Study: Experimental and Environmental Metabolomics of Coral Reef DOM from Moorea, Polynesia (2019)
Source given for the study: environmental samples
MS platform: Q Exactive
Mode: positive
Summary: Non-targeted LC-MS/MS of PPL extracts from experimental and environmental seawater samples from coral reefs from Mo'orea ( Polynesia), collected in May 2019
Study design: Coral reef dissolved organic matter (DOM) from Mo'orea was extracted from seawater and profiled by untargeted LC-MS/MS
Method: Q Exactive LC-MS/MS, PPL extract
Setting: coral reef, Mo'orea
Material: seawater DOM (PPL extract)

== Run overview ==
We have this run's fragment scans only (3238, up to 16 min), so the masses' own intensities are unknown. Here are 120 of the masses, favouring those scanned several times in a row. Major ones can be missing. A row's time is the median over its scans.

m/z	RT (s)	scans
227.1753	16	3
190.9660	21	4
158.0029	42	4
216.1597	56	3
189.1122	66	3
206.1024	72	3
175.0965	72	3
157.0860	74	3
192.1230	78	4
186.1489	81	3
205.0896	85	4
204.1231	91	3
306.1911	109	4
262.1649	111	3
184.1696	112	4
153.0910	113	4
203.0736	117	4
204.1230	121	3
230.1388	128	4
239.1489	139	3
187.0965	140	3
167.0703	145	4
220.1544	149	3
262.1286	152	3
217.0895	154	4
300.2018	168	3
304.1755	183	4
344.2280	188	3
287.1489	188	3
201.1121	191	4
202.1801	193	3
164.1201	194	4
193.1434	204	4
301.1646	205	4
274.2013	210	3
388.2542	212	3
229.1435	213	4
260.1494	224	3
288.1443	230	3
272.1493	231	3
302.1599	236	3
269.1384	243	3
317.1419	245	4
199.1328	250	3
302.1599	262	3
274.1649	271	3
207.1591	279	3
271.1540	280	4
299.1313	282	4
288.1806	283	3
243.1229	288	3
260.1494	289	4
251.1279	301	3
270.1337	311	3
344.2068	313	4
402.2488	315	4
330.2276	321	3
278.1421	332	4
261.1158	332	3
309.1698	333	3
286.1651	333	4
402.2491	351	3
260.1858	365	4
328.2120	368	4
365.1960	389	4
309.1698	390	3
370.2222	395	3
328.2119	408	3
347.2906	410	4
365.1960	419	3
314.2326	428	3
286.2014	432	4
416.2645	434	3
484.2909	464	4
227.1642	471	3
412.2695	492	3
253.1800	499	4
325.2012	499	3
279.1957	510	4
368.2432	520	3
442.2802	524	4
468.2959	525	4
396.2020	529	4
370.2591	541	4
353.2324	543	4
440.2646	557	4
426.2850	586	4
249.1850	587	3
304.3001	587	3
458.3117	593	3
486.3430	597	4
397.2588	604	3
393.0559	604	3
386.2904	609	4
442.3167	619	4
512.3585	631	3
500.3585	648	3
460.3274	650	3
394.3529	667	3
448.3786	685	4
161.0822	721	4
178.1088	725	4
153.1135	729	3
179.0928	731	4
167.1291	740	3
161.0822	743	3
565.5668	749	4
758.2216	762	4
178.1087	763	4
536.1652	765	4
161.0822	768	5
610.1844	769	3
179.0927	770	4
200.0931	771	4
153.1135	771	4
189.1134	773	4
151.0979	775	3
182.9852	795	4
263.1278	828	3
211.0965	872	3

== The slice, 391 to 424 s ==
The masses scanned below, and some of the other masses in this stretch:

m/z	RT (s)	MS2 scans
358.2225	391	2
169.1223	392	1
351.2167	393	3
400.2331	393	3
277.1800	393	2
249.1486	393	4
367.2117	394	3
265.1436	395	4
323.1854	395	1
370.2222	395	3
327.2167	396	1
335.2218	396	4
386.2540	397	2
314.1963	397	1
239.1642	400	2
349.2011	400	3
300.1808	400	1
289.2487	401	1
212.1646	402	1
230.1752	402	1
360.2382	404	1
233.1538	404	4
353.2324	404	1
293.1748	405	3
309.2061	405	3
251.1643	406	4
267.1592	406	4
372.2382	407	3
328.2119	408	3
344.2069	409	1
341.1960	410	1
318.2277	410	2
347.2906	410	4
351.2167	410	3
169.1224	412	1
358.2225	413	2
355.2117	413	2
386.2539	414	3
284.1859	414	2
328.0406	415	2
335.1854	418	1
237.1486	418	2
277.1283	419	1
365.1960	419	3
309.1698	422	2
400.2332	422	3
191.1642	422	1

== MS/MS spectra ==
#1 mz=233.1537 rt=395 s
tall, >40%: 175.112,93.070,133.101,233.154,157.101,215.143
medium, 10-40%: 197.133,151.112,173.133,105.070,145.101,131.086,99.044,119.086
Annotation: The ion is C15H21O2+.
Peaks:
- 93.070 C7H9+
- 99.044 C5H7O2+
- 105.070 C8H9+
- 119.086 C9H11+
- 157.101 C12H13+
- 173.133 C13H17+
- 175.112 C12H15O+
- 197.133 C15H17+
- 215.143 C15H19O+
- 233.154 precursor

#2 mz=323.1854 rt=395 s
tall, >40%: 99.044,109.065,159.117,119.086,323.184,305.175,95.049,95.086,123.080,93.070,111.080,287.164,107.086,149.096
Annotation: The ion is C18H27O5+.
Peaks:
- 93.070 C7H9+
- 95.049 C6H7O+
- 95.086 C7H11+
- 99.044 C5H7O2+
- 107.086 C8H11+
- 109.065 C7H9O+
- 111.080 C7H11O+
- 119.086 C9H11+
- 159.117 C12H15+
- 287.164 C18H23O3+
- 305.175 C18H25O4+
- 323.184 precursor

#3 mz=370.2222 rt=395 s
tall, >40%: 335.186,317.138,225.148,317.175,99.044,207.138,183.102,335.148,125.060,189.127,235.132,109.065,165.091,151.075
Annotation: Likely formula C19H28O6 ([M+NH4]+, ion C19H32NO6+).
Peaks:
- 99.044 C5H7O2+
- 109.065 C7H9O+
- 151.075 C9H11O2+
- 183.102 C10H15O3+
- 189.127 C13H17O+
- 207.138 C13H19O2+
- 225.148 C13H21O3+
- 235.132 C14H19O3+
- 317.175 C19H25O4+
- 335.186 C19H27O5+

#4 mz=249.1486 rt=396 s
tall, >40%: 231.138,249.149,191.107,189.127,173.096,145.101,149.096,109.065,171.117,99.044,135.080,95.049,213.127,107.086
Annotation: The ion is C15H21O3+.
Peaks:
- 95.049 C6H7O+
- 99.044 C5H7O2+
- 107.086 C8H11+
- 109.065 C7H9O+
- 171.117 C13H15+
- 173.096 C12H13O+
- 189.127 C13H17O+
- 191.107 C12H15O2+
- 213.127 C15H17O+
- 231.138 C15H19O2+
- 249.149 precursor

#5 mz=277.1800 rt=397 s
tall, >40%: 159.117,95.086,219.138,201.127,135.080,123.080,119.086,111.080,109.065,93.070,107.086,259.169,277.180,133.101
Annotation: The ion is C17H25O3+.
Peaks:
- 93.070 C7H9+
- 95.086 C7H11+
- 107.086 C8H11+
- 109.065 C7H9O+
- 111.080 C7H11O+
- 119.086 C9H11+
- 159.117 C12H15+
- 201.127 C14H17O+
- 219.138 C14H19O2+
- 259.169 C17H23O2+
- 277.180 precursor

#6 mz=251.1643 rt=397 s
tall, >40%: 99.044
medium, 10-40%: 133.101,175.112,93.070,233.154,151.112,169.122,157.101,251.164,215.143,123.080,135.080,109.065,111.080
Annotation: The ion is C15H23O3+.
Peaks:
- 93.070 C7H9+
- 99.044 C5H7O2+
- 109.065 C7H9O+
- 111.080 C7H11O+
- 157.101 C12H13+
- 169.122 C10H17O2+
- 175.112 C12H15O+
- 215.143 C15H19O+
- 233.154 C15H21O2+
- 251.164 precursor

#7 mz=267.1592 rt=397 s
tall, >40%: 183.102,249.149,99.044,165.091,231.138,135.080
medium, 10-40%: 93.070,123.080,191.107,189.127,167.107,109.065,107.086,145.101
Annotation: The ion is C15H23O4+.
Peaks:
- 93.070 C7H9+
- 99.044 C5H7O2+
- 107.086 C8H11+
- 109.065 C7H9O+
- 183.102 C10H15O3+
- 189.127 C13H17O+
- 191.107 C12H15O2+
- 231.138 C15H19O2+
- 249.149 C15H21O3+

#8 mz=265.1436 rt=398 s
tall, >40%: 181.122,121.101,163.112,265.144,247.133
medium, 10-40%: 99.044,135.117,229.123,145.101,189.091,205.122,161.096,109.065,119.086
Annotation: The ion is C15H21O4+.
Peaks:
- 99.044 C5H7O2+
- 109.065 C7H9O+
- 119.086 C9H11+
- 135.117 C10H15+
- 161.096 C11H13O+
- 163.112 C11H15O+
- 181.122 C11H17O2+
- 189.091 C12H13O2+
- 205.122 C13H17O2+
- 229.123 C15H17O2+
- 247.133 C15H19O3+
- 265.144 precursor

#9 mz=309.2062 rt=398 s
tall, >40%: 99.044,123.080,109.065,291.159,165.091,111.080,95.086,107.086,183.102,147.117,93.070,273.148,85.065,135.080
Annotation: The ion is C18H29O4+.
Peaks:
- 85.065 C5H9O+
- 93.070 C7H9+
- 95.086 C7H11+
- 99.044 C5H7O2+
- 107.086 C8H11+
- 109.065 C7H9O+
- 111.080 C7H11O+
- 183.102 C10H15O3+

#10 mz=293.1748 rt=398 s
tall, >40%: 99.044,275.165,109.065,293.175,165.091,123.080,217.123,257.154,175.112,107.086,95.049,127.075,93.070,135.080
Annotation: The ion is C17H25O4+.
Peaks:
- 93.070 C7H9+
- 95.049 C6H7O+
- 99.044 C5H7O2+
- 107.086 C8H11+
- 109.065 C7H9O+
- 175.112 C12H15O+
- 217.123 C14H17O2+
- 257.154 C17H21O2+
- 275.165 C17H23O3+
- 293.175 precursor

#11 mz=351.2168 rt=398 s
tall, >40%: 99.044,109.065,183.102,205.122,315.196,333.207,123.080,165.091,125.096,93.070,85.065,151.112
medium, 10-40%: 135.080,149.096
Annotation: The ion is C20H31O5+.
Peaks:
- 85.065 C5H9O+
- 93.070 C7H9+
- 99.044 C5H7O2+
- 109.065 C7H9O+
- 183.102 C10H15O3+
- 205.122 C13H17O2+
- 315.196 C20H27O3+
- 333.207 C20H29O4+

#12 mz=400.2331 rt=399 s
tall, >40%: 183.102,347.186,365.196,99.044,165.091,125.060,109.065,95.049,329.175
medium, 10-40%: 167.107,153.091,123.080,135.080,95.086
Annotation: Likely formula C20H30O7 ([M+NH4]+, ion C20H34NO7+).
Peaks:
- 95.049 C6H7O+
- 95.086 C7H11+
- 99.044 C5H7O2+
- 109.065 C7H9O+
- 183.102 C10H15O3+
- 329.175 C20H25O4+
- 347.186 C20H27O5+
- 365.196 C20H29O6+

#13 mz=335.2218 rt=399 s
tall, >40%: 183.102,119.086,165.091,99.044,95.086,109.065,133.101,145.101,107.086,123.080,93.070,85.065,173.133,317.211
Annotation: The ion is C20H31O4+.
Peaks:
- 85.065 C5H9O+
- 93.070 C7H9+
- 95.086 C7H11+
- 99.044 C5H7O2+
- 107.086 C8H11+
- 109.065 C7H9O+
- 119.086 C9H11+
- 173.133 C13H17+
- 183.102 C10H15O3+
- 317.211 C20H29O3+

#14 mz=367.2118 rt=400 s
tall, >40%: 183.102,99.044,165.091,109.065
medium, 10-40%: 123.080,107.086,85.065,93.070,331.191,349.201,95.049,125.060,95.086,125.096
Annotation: The ion is C20H31O6+.
Peaks:
- 85.065 C5H9O+
- 93.070 C7H9+
- 95.049 C6H7O+
- 95.086 C7H11+
- 99.044 C5H7O2+
- 107.086 C8H11+
- 109.065 C7H9O+
- 183.102 C10H15O3+
- 331.191 C20H27O4+
- 349.201 C20H29O5+

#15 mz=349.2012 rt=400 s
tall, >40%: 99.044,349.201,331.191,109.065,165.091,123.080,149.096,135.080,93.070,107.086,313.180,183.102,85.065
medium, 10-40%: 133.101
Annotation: The ion is C20H29O5+.
Peaks:
- 85.065 C5H9O+
- 93.070 C7H9+
- 99.044 C5H7O2+
- 107.086 C8H11+
- 109.065 C7H9O+
- 183.102 C10H15O3+
- 313.180 C20H25O3+
- 331.191 C20H27O4+
- 349.201 precursor

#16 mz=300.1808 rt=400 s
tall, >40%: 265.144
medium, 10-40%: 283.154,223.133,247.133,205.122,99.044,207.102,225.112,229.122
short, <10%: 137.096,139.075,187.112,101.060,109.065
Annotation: Likely formula C15H22O5 ([M+NH4]+, ion C15H26NO5+).
Peaks:
- 99.044 C5H7O2+
- 101.060 C5H9O2+
- 109.065 C7H9O+
- 139.075 C8H11O2+
- 187.112 C13H15O+
- 205.122 C13H17O2+
- 207.102 C12H15O3+
- 223.133 C13H19O3+
- 225.112 C12H17O4+
- 229.122 C15H17O2+
- 247.133 C15H19O3+
- 265.144 C15H21O4+
- 283.154 C15H23O5+

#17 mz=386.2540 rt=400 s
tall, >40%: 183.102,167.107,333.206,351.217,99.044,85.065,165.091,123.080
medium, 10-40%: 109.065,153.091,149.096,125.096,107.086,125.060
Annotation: Likely formula C20H32O6 ([M+NH4]+, ion C20H36NO6+).
Peaks:
- 85.065 C5H9O+
- 99.044 C5H7O2+
- 107.086 C8H11+
- 109.065 C7H9O+
- 183.102 C10H15O3+
- 333.206 C20H29O4+
- 351.217 C20H31O5+

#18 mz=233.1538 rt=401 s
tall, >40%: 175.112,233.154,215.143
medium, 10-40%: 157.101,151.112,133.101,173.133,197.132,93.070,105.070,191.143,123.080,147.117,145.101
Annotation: The ion is C15H21O2+.
Peaks:
- 93.070 C7H9+
- 105.070 C8H9+
- 157.101 C12H13+
- 173.133 C13H17+
- 175.112 C12H15O+
- 191.143 C13H19O+
- 197.132 C15H17+
- 215.143 C15H19O+
- 233.154 precursor

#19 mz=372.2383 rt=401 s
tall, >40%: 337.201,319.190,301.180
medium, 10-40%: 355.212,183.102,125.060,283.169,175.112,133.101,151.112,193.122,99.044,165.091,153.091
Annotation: Likely formula C19H30O6 ([M+NH4]+, ion C19H34NO6+).
Peaks:
- 99.044 C5H7O2+
- 175.112 C12H15O+
- 183.102 C10H15O3+
- 193.122 C12H17O2+
- 283.169 C19H23O2+
- 301.180 C19H25O3+
- 319.190 C19H27O4+
- 337.201 C19H29O5+
- 355.212 C19H31O6+

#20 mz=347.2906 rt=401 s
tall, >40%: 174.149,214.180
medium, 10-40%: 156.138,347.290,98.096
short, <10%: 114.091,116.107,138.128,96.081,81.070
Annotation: The ion is C18H39N2O4+.
Peaks:
- 98.096 C6H12N+
- 114.091 C6H12NO+
- 116.107 C6H14NO+
- 156.138 C9H18NO+
- 174.149 C9H20NO2+
- 214.180 C12H24NO2+
- 347.290 precursor

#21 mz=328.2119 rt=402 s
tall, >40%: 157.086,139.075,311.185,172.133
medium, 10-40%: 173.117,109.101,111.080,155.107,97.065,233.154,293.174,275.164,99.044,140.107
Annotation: The ion is C17H30NO5+.
Peaks:
- 97.065 C6H9O+
- 99.044 C5H7O2+
- 109.101 C8H13+
- 111.080 C7H11O+
- 139.075 C8H11O2+
- 155.107 C9H15O2+
- 157.086 C8H13O3+
- 172.133 C9H18NO2+
- 173.117 C9H17O3+
- 233.154 C15H21O2+
- 275.164 C17H23O3+
- 293.174 C17H25O4+
- 311.185 C17H27O5+

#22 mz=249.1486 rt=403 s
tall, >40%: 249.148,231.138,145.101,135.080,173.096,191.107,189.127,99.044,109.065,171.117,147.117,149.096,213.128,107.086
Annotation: The ion is C15H21O3+.
Peaks:
- 99.044 C5H7O2+
- 107.086 C8H11+
- 109.065 C7H9O+
- 171.117 C13H15+
- 173.096 C12H13O+
- 189.127 C13H17O+
- 191.107 C12H15O2+
- 213.128 C15H17O+
- 231.138 C15H19O2+
- 249.148 precursor

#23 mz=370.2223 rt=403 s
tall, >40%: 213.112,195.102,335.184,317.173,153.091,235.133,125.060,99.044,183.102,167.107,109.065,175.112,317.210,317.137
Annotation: Likely formula C19H28O6 ([M+NH4]+, ion C19H32NO6+).
Peaks:
- 99.044 C5H7O2+
- 109.065 C7H9O+
- 175.112 C12H15O+
- 183.102 C10H15O3+
- 195.102 C11H15O3+
- 213.112 C11H17O4+
- 235.133 C14H19O3+

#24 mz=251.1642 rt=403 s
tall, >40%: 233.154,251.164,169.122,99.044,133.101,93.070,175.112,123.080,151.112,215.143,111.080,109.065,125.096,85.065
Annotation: The ion is C15H23O3+.
Peaks:
- 85.065 C5H9O+
- 93.070 C7H9+
- 99.044 C5H7O2+
- 109.065 C7H9O+
- 111.080 C7H11O+
- 169.122 C10H17O2+
- 175.112 C12H15O+
- 215.143 C15H19O+
- 233.154 C15H21O2+
- 251.164 precursor

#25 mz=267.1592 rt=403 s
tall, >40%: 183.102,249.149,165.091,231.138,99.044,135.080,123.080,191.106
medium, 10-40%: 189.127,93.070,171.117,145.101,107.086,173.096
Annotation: The ion is C15H23O4+.
Peaks:
- 93.070 C7H9+
- 99.044 C5H7O2+
- 107.086 C8H11+
- 171.117 C13H15+
- 173.096 C12H13O+
- 183.102 C10H15O3+
- 189.127 C13H17O+
- 191.106 C12H15O2+
- 231.138 C15H19O2+
- 249.149 C15H21O3+

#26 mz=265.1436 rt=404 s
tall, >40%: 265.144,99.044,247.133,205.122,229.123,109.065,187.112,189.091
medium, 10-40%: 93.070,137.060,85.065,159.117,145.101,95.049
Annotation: The ion is C15H21O4+.
Peaks:
- 85.065 C5H9O+
- 93.070 C7H9+
- 95.049 C6H7O+
- 99.044 C5H7O2+
- 109.065 C7H9O+
- 137.060 C8H9O2+
- 159.117 C12H15+
- 187.112 C13H15O+
- 189.091 C12H13O2+
- 205.122 C13H17O2+
- 229.123 C15H17O2+
- 247.133 C15H19O3+
- 265.144 precursor

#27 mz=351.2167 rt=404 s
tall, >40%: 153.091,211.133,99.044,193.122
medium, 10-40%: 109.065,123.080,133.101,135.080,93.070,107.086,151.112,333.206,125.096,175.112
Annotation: The ion is C20H31O5+.
Peaks:
- 93.070 C7H9+
- 99.044 C5H7O2+
- 107.086 C8H11+
- 109.065 C7H9O+
- 175.112 C12H15O+
- 193.122 C12H17O2+
- 211.133 C12H19O3+
- 333.206 C20H29O4+

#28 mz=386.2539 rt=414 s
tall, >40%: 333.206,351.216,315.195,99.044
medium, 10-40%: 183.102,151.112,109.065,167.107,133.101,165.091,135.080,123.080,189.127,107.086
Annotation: The ion is C20H36NO6+.
Peaks:
- 99.044 C5H7O2+
- 107.086 C8H11+
- 109.065 C7H9O+
- 183.102 C10H15O3+
- 189.127 C13H17O+
- 315.195 C20H27O3+
- 333.206 C20H29O4+
- 351.216 C20H31O5+

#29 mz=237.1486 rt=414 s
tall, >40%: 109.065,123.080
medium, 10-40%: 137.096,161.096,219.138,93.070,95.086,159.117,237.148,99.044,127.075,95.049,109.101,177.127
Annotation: The ion is C14H21O3+.
Peaks:
- 93.070 C7H9+
- 95.049 C6H7O+
- 95.086 C7H11+
- 99.044 C5H7O2+
- 109.065 C7H9O+
- 109.101 C8H13+
- 159.117 C12H15+
- 161.096 C11H13O+
- 177.127 C12H17O+
- 219.138 C14H19O2+
- 237.148 precursor

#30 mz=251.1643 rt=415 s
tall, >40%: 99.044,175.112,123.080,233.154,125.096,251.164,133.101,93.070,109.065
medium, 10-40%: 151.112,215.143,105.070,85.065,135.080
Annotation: The ion is C15H23O3+.
Peaks:
- 85.065 C5H9O+
- 93.070 C7H9+
- 99.044 C5H7O2+
- 105.070 C8H9+
- 109.065 C7H9O+
- 175.112 C12H15O+
- 215.143 C15H19O+
- 233.154 C15H21O2+
- 251.164 precursor

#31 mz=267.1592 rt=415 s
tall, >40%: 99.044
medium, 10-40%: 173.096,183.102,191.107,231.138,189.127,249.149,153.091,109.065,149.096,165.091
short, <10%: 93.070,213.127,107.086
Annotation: The ion is C15H23O4+.
Peaks:
- 93.070 C7H9+
- 99.044 C5H7O2+
- 107.086 C8H11+
- 109.065 C7H9O+
- 173.096 C12H13O+
- 183.102 C10H15O3+
- 189.127 C13H17O+
- 191.107 C12H15O2+
- 213.127 C15H17O+
- 231.138 C15H19O2+
- 249.149 C15H21O3+

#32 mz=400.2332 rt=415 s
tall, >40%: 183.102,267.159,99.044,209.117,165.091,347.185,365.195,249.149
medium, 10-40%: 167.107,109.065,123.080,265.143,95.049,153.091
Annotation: Likely formula C20H30O7 ([M+NH4]+, ion C20H34NO7+).
Peaks:
- 95.049 C6H7O+
- 99.044 C5H7O2+
- 109.065 C7H9O+
- 183.102 C10H15O3+
- 209.117 C12H17O3+
- 249.149 C15H21O3+
- 265.143 C15H21O4+
- 267.159 C15H23O4+
- 347.185 C20H27O5+
- 365.195 C20H29O6+

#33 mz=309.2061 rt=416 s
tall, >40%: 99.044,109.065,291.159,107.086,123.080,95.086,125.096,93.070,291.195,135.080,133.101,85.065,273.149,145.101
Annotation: The ion is C18H29O4+.
Peaks:
- 85.065 C5H9O+
- 93.070 C7H9+
- 95.086 C7H11+
- 99.044 C5H7O2+
- 107.086 C8H11+
- 109.065 C7H9O+
- 291.195 C18H27O3+

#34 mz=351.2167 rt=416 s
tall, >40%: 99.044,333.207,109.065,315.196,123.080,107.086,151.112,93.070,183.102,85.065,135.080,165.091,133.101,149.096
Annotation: The ion is C20H31O5+.
Peaks:
- 85.065 C5H9O+
- 93.070 C7H9+
- 99.044 C5H7O2+
- 107.086 C8H11+
- 109.065 C7H9O+
- 183.102 C10H15O3+
- 315.196 C20H27O3+

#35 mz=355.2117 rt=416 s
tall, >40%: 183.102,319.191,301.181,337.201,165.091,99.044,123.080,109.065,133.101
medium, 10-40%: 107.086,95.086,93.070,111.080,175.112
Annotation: The ion is C19H31O6+.
Peaks:
- 93.070 C7H9+
- 95.086 C7H11+
- 99.044 C5H7O2+
- 107.086 C8H11+
- 109.065 C7H9O+
- 111.080 C7H11O+
- 175.112 C12H15O+
- 183.102 C10H15O3+
- 301.181 C19H25O3+
- 319.191 C19H27O4+
- 337.201 C19H29O5+

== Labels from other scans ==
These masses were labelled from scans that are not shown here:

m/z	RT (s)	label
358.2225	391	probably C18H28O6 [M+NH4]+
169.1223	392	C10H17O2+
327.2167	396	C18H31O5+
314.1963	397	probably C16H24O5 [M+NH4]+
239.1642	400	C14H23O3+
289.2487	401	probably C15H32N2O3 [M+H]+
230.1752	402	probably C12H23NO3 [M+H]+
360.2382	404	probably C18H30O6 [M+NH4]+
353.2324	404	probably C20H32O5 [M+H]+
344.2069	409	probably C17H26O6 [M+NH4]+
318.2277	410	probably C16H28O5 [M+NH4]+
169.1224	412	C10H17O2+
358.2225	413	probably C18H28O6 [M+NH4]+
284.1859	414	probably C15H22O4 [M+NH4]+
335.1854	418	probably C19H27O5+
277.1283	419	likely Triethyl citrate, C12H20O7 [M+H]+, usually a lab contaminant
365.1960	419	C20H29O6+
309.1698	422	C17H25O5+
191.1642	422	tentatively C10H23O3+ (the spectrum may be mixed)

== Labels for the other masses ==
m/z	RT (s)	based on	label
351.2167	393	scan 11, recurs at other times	C20H31O5+ (perhaps background, or a peak's tail)
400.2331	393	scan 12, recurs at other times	probably C20H30O7 [M+NH4]+ (perhaps background, or a peak's tail)
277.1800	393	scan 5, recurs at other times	C17H25O3+ (perhaps background, or a peak's tail)
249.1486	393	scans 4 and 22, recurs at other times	C15H21O3+ (perhaps background, or a peak's tail)
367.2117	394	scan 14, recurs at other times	C20H31O6+ (perhaps background, or a peak's tail)
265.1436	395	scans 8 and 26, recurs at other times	C15H21O4+ (perhaps background, or a peak's tail)
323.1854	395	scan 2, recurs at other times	C18H27O5+ (perhaps background, or a peak's tail)
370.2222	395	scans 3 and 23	probably C19H28O6 [M+NH4]+
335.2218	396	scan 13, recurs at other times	C20H31O4+ (perhaps background, or a peak's tail)
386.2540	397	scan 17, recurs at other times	probably C20H32O6 [M+NH4]+ (perhaps background, or a peak's tail)
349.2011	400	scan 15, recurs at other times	C20H29O5+ (perhaps background, or a peak's tail)
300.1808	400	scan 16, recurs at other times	probably C15H22O5 [M+NH4]+ (perhaps background, or a peak's tail)
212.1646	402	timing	probably [M+H-H2O]+ of the molecule that gives 230.1752 (C12H23NO3)
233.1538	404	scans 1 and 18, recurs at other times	C15H21O2+ (perhaps background, or a peak's tail)
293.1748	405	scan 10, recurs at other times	C17H25O4+ (perhaps background, or a peak's tail)
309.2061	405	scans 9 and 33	C18H29O4+
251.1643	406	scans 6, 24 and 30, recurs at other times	C15H23O3+ (perhaps background, or a peak's tail)
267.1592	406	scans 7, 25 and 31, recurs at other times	C15H23O4+ (perhaps background, or a peak's tail)
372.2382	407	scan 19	probably C19H30O6 [M+NH4]+
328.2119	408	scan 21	C17H30NO5+
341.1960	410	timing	probably [M+H]+ of the molecule that gives 358.2225 (C18H28O6)
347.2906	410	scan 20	C18H39N2O4+
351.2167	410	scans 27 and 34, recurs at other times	C20H31O5+ (perhaps background, or a peak's tail)
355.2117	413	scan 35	C19H31O6+
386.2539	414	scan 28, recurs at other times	C20H36NO6+ (perhaps background, or a peak's tail)
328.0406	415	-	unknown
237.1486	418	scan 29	C14H21O3+
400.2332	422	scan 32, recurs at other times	probably C20H30O7 [M+NH4]+ (perhaps background, or a peak's tail)

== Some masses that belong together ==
- At 402 s, 2 masses probably come from one molecule, C12H23NO3: 230.1752 [M+H]+ and 212.1646 [M+H-H2O]+.
- At 413 s, 2 masses probably come from one molecule, C18H28O6: 358.2225 [M+NH4]+ and 341.1960 [M+H]+.